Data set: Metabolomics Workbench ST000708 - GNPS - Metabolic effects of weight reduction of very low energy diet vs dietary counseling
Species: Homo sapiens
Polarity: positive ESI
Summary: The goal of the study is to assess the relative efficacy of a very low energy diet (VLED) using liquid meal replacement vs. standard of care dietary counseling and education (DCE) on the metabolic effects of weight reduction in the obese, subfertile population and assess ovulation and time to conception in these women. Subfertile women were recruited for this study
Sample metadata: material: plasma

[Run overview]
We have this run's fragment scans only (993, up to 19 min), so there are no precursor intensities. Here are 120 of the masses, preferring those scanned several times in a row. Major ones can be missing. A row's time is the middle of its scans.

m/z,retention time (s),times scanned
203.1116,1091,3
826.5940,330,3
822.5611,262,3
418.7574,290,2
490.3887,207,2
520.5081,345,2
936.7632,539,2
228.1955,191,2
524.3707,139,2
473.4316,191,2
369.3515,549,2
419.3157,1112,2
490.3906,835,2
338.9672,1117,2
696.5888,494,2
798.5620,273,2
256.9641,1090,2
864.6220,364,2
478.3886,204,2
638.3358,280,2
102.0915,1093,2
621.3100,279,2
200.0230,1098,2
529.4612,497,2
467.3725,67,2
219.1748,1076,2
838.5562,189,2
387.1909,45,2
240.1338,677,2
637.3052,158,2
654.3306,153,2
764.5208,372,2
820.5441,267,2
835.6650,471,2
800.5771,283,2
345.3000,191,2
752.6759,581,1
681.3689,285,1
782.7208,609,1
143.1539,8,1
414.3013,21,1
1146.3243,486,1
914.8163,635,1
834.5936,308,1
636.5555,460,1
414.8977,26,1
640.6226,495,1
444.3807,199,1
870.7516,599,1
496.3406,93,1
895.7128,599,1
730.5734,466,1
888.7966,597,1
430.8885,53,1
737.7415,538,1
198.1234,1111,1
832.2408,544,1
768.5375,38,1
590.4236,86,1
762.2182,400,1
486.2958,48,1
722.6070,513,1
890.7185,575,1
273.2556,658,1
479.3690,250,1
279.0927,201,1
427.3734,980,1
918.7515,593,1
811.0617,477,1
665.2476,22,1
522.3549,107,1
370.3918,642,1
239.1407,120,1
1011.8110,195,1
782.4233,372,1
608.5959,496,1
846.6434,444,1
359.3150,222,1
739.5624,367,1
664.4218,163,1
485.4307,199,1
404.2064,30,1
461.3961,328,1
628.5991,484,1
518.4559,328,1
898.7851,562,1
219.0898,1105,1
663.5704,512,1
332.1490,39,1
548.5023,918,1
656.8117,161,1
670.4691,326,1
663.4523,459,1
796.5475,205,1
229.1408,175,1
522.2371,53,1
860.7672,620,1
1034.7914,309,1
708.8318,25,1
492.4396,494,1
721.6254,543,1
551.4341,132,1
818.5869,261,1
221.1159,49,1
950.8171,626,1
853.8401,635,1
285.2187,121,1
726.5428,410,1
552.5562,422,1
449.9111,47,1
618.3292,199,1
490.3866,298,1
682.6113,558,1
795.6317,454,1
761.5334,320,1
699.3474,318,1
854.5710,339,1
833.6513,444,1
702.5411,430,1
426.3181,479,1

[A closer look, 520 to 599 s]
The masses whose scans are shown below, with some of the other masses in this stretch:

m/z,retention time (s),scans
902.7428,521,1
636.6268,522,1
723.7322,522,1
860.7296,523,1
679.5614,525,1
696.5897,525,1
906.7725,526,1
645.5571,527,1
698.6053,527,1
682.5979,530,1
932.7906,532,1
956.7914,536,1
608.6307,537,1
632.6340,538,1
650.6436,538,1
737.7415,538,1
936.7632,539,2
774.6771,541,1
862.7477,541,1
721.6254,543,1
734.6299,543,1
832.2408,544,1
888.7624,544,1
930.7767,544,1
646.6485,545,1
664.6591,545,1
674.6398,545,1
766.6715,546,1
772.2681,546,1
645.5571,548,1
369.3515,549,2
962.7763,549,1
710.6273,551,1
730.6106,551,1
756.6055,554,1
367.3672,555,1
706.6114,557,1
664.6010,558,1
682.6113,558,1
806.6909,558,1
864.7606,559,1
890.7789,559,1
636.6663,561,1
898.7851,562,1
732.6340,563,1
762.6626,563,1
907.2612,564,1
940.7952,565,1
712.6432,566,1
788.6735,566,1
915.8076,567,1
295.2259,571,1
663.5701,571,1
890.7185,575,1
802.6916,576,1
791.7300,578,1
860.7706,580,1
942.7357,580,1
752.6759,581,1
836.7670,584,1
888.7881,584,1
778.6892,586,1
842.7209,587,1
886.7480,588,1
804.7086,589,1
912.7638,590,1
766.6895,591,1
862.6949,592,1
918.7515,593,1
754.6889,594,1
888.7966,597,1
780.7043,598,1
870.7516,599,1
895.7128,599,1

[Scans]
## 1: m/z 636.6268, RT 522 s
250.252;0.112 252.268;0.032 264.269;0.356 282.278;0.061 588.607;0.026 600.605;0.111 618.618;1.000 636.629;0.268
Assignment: Level 3: Cer 41:1;O2 | C41H81NO3 | [M+H]+.
Peak formulas, by exact mass: 250.252 C17H32N+; 264.269 C18H34N+; 282.278 C18H36NO+; 600.605 C41H78NO+; 618.618 C41H80NO2+; 636.629 precursor

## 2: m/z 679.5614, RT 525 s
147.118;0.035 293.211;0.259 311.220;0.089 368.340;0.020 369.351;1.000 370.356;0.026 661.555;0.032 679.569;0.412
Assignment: Composition C45H75O4+; not identified further.
Peak formulas, by exact mass: 293.211 C18H29O3+; 311.220 C18H31O4+; 369.351 C27H45+; 679.569 precursor

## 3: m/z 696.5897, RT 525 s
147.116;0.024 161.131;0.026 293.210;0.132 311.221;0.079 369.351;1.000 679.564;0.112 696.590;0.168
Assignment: Ion C45H78NO4+, likely [M+NH4]+ of C45H74O4; structure open.
Peak formulas, by exact mass: 293.210 C18H29O3+; 311.221 C18H31O4+; 369.351 C27H45+; 679.564 C45H75O4+; 696.590 precursor

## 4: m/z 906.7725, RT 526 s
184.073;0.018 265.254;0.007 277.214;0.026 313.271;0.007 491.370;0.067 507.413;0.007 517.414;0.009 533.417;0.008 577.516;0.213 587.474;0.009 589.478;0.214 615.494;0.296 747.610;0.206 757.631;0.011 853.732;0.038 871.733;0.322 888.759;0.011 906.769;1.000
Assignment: Tentative composition C55H104NO8+.
Peak formulas, by exact mass: 277.214 C18H29O2+; 491.370 C30H51O5+; 577.516 C37H69O4+; 589.478 C37H65O5+; 747.610 C46H83O7+; 871.733 C55H99O7+; 906.769 precursor

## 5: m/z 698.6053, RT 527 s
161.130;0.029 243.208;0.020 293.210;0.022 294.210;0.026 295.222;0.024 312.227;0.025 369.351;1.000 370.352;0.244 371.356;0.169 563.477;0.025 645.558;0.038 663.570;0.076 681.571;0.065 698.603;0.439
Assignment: Ion C45H80NO4+, likely [M+NH4]+ of C45H76O4; structure open. Class: Steroids and steroid derivatives.
Peak formulas, by exact mass: 369.351 C27H45+; 663.570 C45H75O3+; 698.603 precursor

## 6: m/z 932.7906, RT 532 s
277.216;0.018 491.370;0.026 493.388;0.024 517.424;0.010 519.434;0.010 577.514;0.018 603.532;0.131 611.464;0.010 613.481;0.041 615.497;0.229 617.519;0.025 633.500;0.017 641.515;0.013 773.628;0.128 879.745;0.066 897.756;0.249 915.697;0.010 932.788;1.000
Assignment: C57H102O8, [M+NH4]+: TG 54:4;O2 or an isomer (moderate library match).
Peak formulas, by exact mass: 277.216 C18H29O2+; 491.370 C30H51O5+; 493.388 C30H53O5+; 603.532 C39H71O4+; 879.745 C57H99O6+; 897.756 C57H101O7+; 932.788 precursor

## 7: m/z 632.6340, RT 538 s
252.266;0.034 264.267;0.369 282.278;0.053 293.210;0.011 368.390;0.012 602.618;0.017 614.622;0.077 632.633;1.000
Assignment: Composition C42H82NO2+; not identified further.
Peak formulas, by exact mass: 264.267 C18H34N+; 282.278 C18H36NO+; 614.622 C42H80NO+; 632.633 precursor

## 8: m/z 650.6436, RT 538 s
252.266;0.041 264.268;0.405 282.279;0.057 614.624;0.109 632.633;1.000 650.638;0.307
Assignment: The fragments point to ceramide: Cer 18:1;O2/24:0, C42H83NO3, [M+H]+.
Peak formulas, by exact mass: 264.268 C18H34N+; 282.279 C18H36NO+; 614.624 C42H80NO+; 632.633 C42H82NO2+; 650.638 precursor

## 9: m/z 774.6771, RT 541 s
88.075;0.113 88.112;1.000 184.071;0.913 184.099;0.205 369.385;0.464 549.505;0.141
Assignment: Low-mass fragments fit 88.112 C5H14N+, 88.075 C4H10NO+.

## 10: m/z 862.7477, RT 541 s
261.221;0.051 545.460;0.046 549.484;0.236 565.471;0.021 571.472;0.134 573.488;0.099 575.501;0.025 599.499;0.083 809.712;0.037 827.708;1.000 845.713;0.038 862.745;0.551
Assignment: Ion C53H100NO7+, likely [M+NH4]+ of C53H96O7; structure open.
Peak formulas, by exact mass: 261.221 C18H29O+; 549.484 C35H65O4+; 573.488 C37H65O4+; 827.708 C53H95O6+; 862.745 precursor

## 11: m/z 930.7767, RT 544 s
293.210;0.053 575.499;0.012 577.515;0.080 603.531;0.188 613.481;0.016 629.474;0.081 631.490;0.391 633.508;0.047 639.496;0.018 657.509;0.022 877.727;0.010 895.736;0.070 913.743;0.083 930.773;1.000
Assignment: Tentative composition C57H104NO8+.
Peak formulas, by exact mass: 293.210 C18H29O3+; 577.515 C37H69O4+; 603.531 C39H71O4+; 613.481 C39H65O5+; 629.474 C39H65O6+; 631.490 C39H67O6+; 633.508 C39H69O6+; 657.509 C41H69O6+; 895.736 C57H99O7+; 913.743 C57H101O8+; 930.773 precursor

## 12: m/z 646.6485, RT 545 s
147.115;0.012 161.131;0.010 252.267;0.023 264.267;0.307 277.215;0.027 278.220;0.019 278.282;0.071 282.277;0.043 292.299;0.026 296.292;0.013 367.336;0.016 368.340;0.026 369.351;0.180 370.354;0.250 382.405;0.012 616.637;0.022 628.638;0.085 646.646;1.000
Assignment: Tentative composition C43H84NO2+.
Peak formulas, by exact mass: 252.267 C17H34N+; 264.267 C18H34N+; 277.215 C18H29O2+; 278.282 C19H36N+; 282.277 C18H36NO+; 292.299 C20H38N+; 616.637 C42H82NO+; 628.638 C43H82NO+; 646.646 precursor

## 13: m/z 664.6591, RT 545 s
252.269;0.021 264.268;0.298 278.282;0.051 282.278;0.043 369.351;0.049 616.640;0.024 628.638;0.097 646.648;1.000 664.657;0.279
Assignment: Ion C43H86NO3+, likely [M+H]+ of C43H85NO3; structure open. Class: Sphingolipids.
Peak formulas, by exact mass: 264.268 C18H34N+; 278.282 C19H36N+; 282.278 C18H36NO+; 628.638 C43H82NO+; 646.648 C43H84NO2+; 664.657 precursor

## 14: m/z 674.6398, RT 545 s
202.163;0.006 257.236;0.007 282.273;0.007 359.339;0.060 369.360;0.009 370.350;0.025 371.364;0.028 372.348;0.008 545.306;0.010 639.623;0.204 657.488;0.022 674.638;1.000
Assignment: Composition C42H85NNaO3+; not identified further. This ion alone may not settle the call.

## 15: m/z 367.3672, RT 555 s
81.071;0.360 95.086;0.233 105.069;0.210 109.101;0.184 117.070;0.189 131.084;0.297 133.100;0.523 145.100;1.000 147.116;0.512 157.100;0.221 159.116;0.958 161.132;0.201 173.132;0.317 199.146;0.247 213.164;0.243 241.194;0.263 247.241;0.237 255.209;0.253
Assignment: Low-mass fragments fit 161.132 C12H17+, 159.116 C12H15+, 147.116 C11H15+, 145.100 C11H13+, 133.100 C10H13+, 131.084 C10H11+, 117.070 C9H9+, 109.101 C8H13+, 105.069 C8H9+, 95.086 C7H11+.

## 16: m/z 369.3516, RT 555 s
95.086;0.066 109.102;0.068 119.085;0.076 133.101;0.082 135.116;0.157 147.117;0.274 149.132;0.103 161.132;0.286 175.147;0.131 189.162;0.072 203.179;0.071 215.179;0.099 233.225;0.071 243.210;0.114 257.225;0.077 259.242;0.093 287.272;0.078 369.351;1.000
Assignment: Composition C27H45+; not identified further.
Peak formulas, by exact mass: 109.102 C8H13+; 119.085 C9H11+; 133.101 C10H13+; 135.116 C10H15+; 147.117 C11H15+; 149.132 C11H17+; 161.132 C12H17+; 175.147 C13H19+; 189.162 C14H21+; 203.179 C15H23+; 215.179 C16H23+; 233.225 C17H29+; 243.210 C18H27+; 257.225 C19H29+; 259.242 C19H31+; 287.272 C21H35+; 369.351 precursor

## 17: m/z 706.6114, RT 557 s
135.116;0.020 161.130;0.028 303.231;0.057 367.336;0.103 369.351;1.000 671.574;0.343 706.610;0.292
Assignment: Lipid CE 20:4;O (C47H76O3, [M+NH4]+); chains and positions are not fixed.
Peak formulas, by exact mass: 303.231 C20H31O2+; 367.336 C27H43+; 369.351 C27H45+; 671.574 C47H75O2+; 706.610 precursor

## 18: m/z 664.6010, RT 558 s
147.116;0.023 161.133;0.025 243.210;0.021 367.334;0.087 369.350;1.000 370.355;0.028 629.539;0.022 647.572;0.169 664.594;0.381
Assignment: [M+NH4]+ of CE 18:3, C45H74O2 (rule-based lipid annotation).
Peak formulas, by exact mass: 367.334 C27H43+; 369.350 C27H45+; 647.572 C45H75O2+; 664.594 precursor

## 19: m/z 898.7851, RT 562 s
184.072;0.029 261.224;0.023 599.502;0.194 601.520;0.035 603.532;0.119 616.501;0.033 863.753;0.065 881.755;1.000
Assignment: Ion C57H104NO6+, likely [M+NH4]+ of C57H100O6; structure open. Class: Glycerolipids.
Peak formulas, by exact mass: 599.502 C39H67O4+; 603.532 C39H71O4+; 881.755 C57H101O6+

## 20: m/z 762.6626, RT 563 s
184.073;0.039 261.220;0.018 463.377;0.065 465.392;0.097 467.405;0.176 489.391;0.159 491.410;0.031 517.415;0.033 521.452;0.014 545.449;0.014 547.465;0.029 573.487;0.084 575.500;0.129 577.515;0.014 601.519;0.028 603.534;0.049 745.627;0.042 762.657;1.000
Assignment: Level 3: TG 44:3 | C47H84O6 | [M+NH4]+.
Peak formulas, by exact mass: 261.220 C18H29O+; 463.377 C29H51O4+; 465.392 C29H53O4+; 489.391 C31H53O4+; 491.410 C31H55O4+; 573.487 C37H65O4+; 575.500 C37H67O4+; 577.515 C37H69O4+; 601.519 C39H69O4+; 603.534 C39H71O4+; 762.657 precursor

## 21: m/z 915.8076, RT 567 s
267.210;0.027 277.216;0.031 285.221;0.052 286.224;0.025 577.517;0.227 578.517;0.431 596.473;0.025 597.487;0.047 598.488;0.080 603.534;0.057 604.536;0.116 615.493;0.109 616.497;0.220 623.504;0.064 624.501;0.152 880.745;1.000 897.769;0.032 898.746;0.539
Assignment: Tentative composition C57H107N2O6+. This ion alone may not settle the call.

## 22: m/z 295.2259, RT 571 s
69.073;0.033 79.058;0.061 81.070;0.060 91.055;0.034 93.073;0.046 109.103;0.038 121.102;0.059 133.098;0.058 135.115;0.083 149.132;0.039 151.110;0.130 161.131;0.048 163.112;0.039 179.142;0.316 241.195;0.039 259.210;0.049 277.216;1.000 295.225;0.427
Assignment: Ion C18H31O3+, likely [M+H]+ of C18H30O3; structure open.
Peak formulas, by exact mass: 81.070 C6H9+; 179.142 C12H19O+; 277.216 C18H29O2+; 295.225 precursor

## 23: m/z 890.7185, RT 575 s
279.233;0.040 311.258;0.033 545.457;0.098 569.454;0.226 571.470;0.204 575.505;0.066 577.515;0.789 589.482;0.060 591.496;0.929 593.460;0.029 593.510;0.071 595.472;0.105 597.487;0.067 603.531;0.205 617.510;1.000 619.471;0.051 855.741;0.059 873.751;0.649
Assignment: Tentative composition C57H96NO6+.
Peak formulas, by exact mass: 569.454 C37H61O4+; 571.470 C37H63O4+; 577.515 C37H69O4+; 589.482 C37H65O5+; 591.496 C37H67O5+; 593.510 C37H69O5+; 595.472 C39H63O4+; 597.487 C39H65O4+; 603.531 C39H71O4+; 617.510 C39H69O5+; 619.471 C41H63O4+

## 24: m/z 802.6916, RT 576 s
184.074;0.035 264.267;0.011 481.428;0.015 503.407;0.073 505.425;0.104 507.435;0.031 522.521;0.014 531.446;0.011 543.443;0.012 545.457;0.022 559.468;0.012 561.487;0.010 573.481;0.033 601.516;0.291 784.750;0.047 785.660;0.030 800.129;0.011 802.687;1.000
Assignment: triacylglycerol; TG 47:4; C50H88O6; [M+NH4]+.
Peak formulas, by exact mass: 503.407 C32H55O4+; 505.425 C32H57O4+; 522.521 C34H68NO2+; 545.457 C35H61O4+; 559.468 C36H63O4+; 601.516 C39H69O4+; 785.660 C50H89O6+; 802.687 precursor

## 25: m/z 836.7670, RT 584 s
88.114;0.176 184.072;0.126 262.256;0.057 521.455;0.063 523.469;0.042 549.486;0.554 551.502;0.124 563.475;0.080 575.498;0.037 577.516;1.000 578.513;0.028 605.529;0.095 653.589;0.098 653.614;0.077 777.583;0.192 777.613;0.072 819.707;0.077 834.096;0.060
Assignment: Composition C52H102NO6+; not identified further. Class: Glycerolipids.
Peak formulas, by exact mass: 521.455 C33H61O4+; 523.469 C33H63O4+; 549.486 C35H65O4+; 551.502 C35H67O4+; 577.516 C37H69O4+

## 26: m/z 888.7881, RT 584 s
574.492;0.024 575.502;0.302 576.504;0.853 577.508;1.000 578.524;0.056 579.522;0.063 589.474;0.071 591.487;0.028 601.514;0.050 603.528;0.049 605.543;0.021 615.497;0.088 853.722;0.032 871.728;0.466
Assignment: Tentative composition C56H104NO6+. What was isolated is the M+2 isotope of that ion.

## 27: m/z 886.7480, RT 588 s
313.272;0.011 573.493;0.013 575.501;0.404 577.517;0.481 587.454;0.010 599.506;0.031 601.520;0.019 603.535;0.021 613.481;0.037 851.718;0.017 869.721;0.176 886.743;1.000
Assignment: Tentative composition C55H100NO7+.
Peak formulas, by exact mass: 575.501 C37H67O4+; 577.517 C37H69O4+; 601.520 C39H69O4+; 603.535 C39H71O4+; 613.481 C39H65O5+; 869.721 C55H97O7+; 886.743 precursor

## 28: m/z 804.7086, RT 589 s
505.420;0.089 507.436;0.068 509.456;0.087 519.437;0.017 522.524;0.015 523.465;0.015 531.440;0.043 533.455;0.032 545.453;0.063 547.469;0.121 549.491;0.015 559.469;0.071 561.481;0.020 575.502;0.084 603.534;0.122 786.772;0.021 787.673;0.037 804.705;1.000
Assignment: Lipid: TG 47:3 (C50H90O6, [M+NH4]+).
Peak formulas, by exact mass: 509.456 C32H61O4+; 519.437 C33H59O4+; 522.524 C34H68NO2+; 531.440 C34H59O4+; 533.455 C34H61O4+; 545.453 C35H61O4+; 547.469 C35H63O4+; 559.469 C36H63O4+; 575.502 C37H67O4+; 603.534 C39H71O4+; 804.705 precursor

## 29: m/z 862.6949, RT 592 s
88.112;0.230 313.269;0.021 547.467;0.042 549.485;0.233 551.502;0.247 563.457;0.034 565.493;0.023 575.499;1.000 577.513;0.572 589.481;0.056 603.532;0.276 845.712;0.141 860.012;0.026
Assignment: Composition C55H92NO6+; not identified further.
Peak formulas, by exact mass: 549.485 C35H65O4+; 551.502 C35H67O4+; 575.499 C37H67O4+; 589.481 C37H65O5+; 603.532 C39H71O4+

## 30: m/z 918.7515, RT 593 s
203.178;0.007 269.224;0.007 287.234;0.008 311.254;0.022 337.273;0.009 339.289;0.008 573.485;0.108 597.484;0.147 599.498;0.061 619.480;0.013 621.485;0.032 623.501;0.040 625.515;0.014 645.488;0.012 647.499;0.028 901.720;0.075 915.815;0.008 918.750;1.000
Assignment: Lipid: TG 56:9 (C59H96O6, [M+NH4]+).
Peak formulas, by exact mass: 337.273 C21H37O3+; 339.289 C21H39O3+; 573.485 C37H65O4+; 597.484 C39H65O4+; 621.485 C41H65O4+; 623.501 C41H67O4+; 625.515 C41H69O4+; 645.488 C43H65O4+; 647.499 C43H67O4+; 918.750 precursor

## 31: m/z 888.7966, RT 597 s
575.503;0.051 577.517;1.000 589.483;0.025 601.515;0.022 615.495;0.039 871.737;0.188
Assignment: Ion C56H106NO6+, likely [M+NH4]+ of C56H102O6; structure open.
Peak formulas, by exact mass: 575.503 C37H67O4+; 577.517 C37H69O4+

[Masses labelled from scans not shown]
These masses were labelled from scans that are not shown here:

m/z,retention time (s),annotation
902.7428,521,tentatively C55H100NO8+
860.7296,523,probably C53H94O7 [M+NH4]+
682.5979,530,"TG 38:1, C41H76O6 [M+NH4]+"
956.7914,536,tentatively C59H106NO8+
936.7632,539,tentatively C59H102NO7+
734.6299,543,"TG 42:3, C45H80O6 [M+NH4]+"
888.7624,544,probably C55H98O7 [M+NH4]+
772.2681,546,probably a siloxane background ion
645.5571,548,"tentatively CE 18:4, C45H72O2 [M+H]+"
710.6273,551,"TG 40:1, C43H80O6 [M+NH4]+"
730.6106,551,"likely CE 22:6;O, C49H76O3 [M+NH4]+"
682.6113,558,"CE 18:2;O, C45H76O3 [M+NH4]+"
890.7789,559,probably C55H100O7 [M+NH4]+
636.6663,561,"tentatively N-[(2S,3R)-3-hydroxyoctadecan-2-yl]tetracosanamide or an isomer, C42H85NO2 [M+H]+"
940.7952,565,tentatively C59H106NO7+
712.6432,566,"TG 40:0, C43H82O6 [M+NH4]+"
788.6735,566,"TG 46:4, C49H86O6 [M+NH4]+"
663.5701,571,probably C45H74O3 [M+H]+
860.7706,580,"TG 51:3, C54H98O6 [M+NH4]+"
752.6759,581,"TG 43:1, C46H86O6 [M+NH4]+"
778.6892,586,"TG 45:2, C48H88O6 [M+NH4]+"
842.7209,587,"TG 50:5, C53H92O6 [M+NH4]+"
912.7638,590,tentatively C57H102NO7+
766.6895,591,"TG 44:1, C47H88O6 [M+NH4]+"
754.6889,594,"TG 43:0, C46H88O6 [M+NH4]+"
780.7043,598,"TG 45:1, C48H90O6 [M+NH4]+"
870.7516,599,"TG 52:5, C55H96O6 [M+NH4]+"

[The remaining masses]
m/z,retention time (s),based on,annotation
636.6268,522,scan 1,"Cer 41:1;O2, C41H81NO3 [M+H]+"
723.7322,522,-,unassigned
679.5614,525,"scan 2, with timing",probably [M+H]+ of the molecule that gives 696.5897 (C45H74O4)
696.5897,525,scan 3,probably C45H74O4 [M+NH4]+
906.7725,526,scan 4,tentatively C55H104NO8+
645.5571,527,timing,probably [M+H-2H2O]+ of the molecule that gives 698.6053 (C45H76O4)
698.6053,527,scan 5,probably C45H76O4 [M+NH4]+
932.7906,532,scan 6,"tentatively TG 54:4;O2 or an isomer, C57H102O8 [M+NH4]+"
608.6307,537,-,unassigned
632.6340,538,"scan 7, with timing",probably [M+H-H2O]+ of the molecule that gives 650.6436 (Cer 18:1;O2/24:0)
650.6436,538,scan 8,"Cer 18:1;O2/24:0, C42H83NO3 [M+H]+"
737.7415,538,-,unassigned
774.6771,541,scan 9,unassigned
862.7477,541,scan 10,probably C53H96O7 [M+NH4]+
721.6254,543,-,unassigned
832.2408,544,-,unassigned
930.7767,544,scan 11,tentatively C57H104NO8+
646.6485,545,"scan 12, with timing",probably [M+H-H2O]+ of the molecule that gives 664.6591 (C43H85NO3)
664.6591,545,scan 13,probably C43H85NO3 [M+H]+
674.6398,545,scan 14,probably C42H85NNaO3+
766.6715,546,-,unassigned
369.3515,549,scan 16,C27H45+
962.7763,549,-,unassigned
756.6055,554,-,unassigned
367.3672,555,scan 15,unassigned
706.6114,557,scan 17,"CE 20:4;O, C47H76O3 [M+NH4]+"
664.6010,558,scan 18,"CE 18:3, C45H74O2 [M+NH4]+"
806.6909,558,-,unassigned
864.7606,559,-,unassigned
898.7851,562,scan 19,probably C57H100O6 [M+NH4]+
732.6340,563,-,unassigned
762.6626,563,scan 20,"TG 44:3, C47H84O6 [M+NH4]+"
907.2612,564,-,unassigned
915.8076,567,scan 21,tentatively C57H107N2O6+
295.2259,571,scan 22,probably C18H30O3 [M+H]+
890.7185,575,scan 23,tentatively C57H96NO6+
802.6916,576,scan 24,"TG 47:4, C50H88O6 [M+NH4]+"
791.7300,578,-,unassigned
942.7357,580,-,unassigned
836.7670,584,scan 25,C52H102NO6+
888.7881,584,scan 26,perhaps an isotope peak of C56H104NO6+
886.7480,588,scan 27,tentatively C55H100NO7+
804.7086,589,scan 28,"TG 47:3, C50H90O6 [M+NH4]+"
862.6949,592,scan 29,C55H92NO6+
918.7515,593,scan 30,"TG 56:9, C59H96O6 [M+NH4]+"
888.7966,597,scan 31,probably C56H102O6 [M+NH4]+
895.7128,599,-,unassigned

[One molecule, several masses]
- At 525 s, 2 masses probably come from one molecule, C45H74O4: 696.5897 [M+NH4]+ and 679.5614 [M+H]+.
- At 527 s, 2 masses probably come from one molecule, C45H76O4: 698.6053 [M+NH4]+ and 645.5571 [M+H-2H2O]+.
- At 538 s, 2 masses probably come from one molecule, Cer 18:1;O2/24:0 (C42H83NO3): 650.6436 [M+H]+ and 632.6340 [M+H-H2O]+.
- At 545 s, 2 masses probably come from one molecule, C43H85NO3: 664.6591 [M+H]+ and 646.6485 [M+H-H2O]+.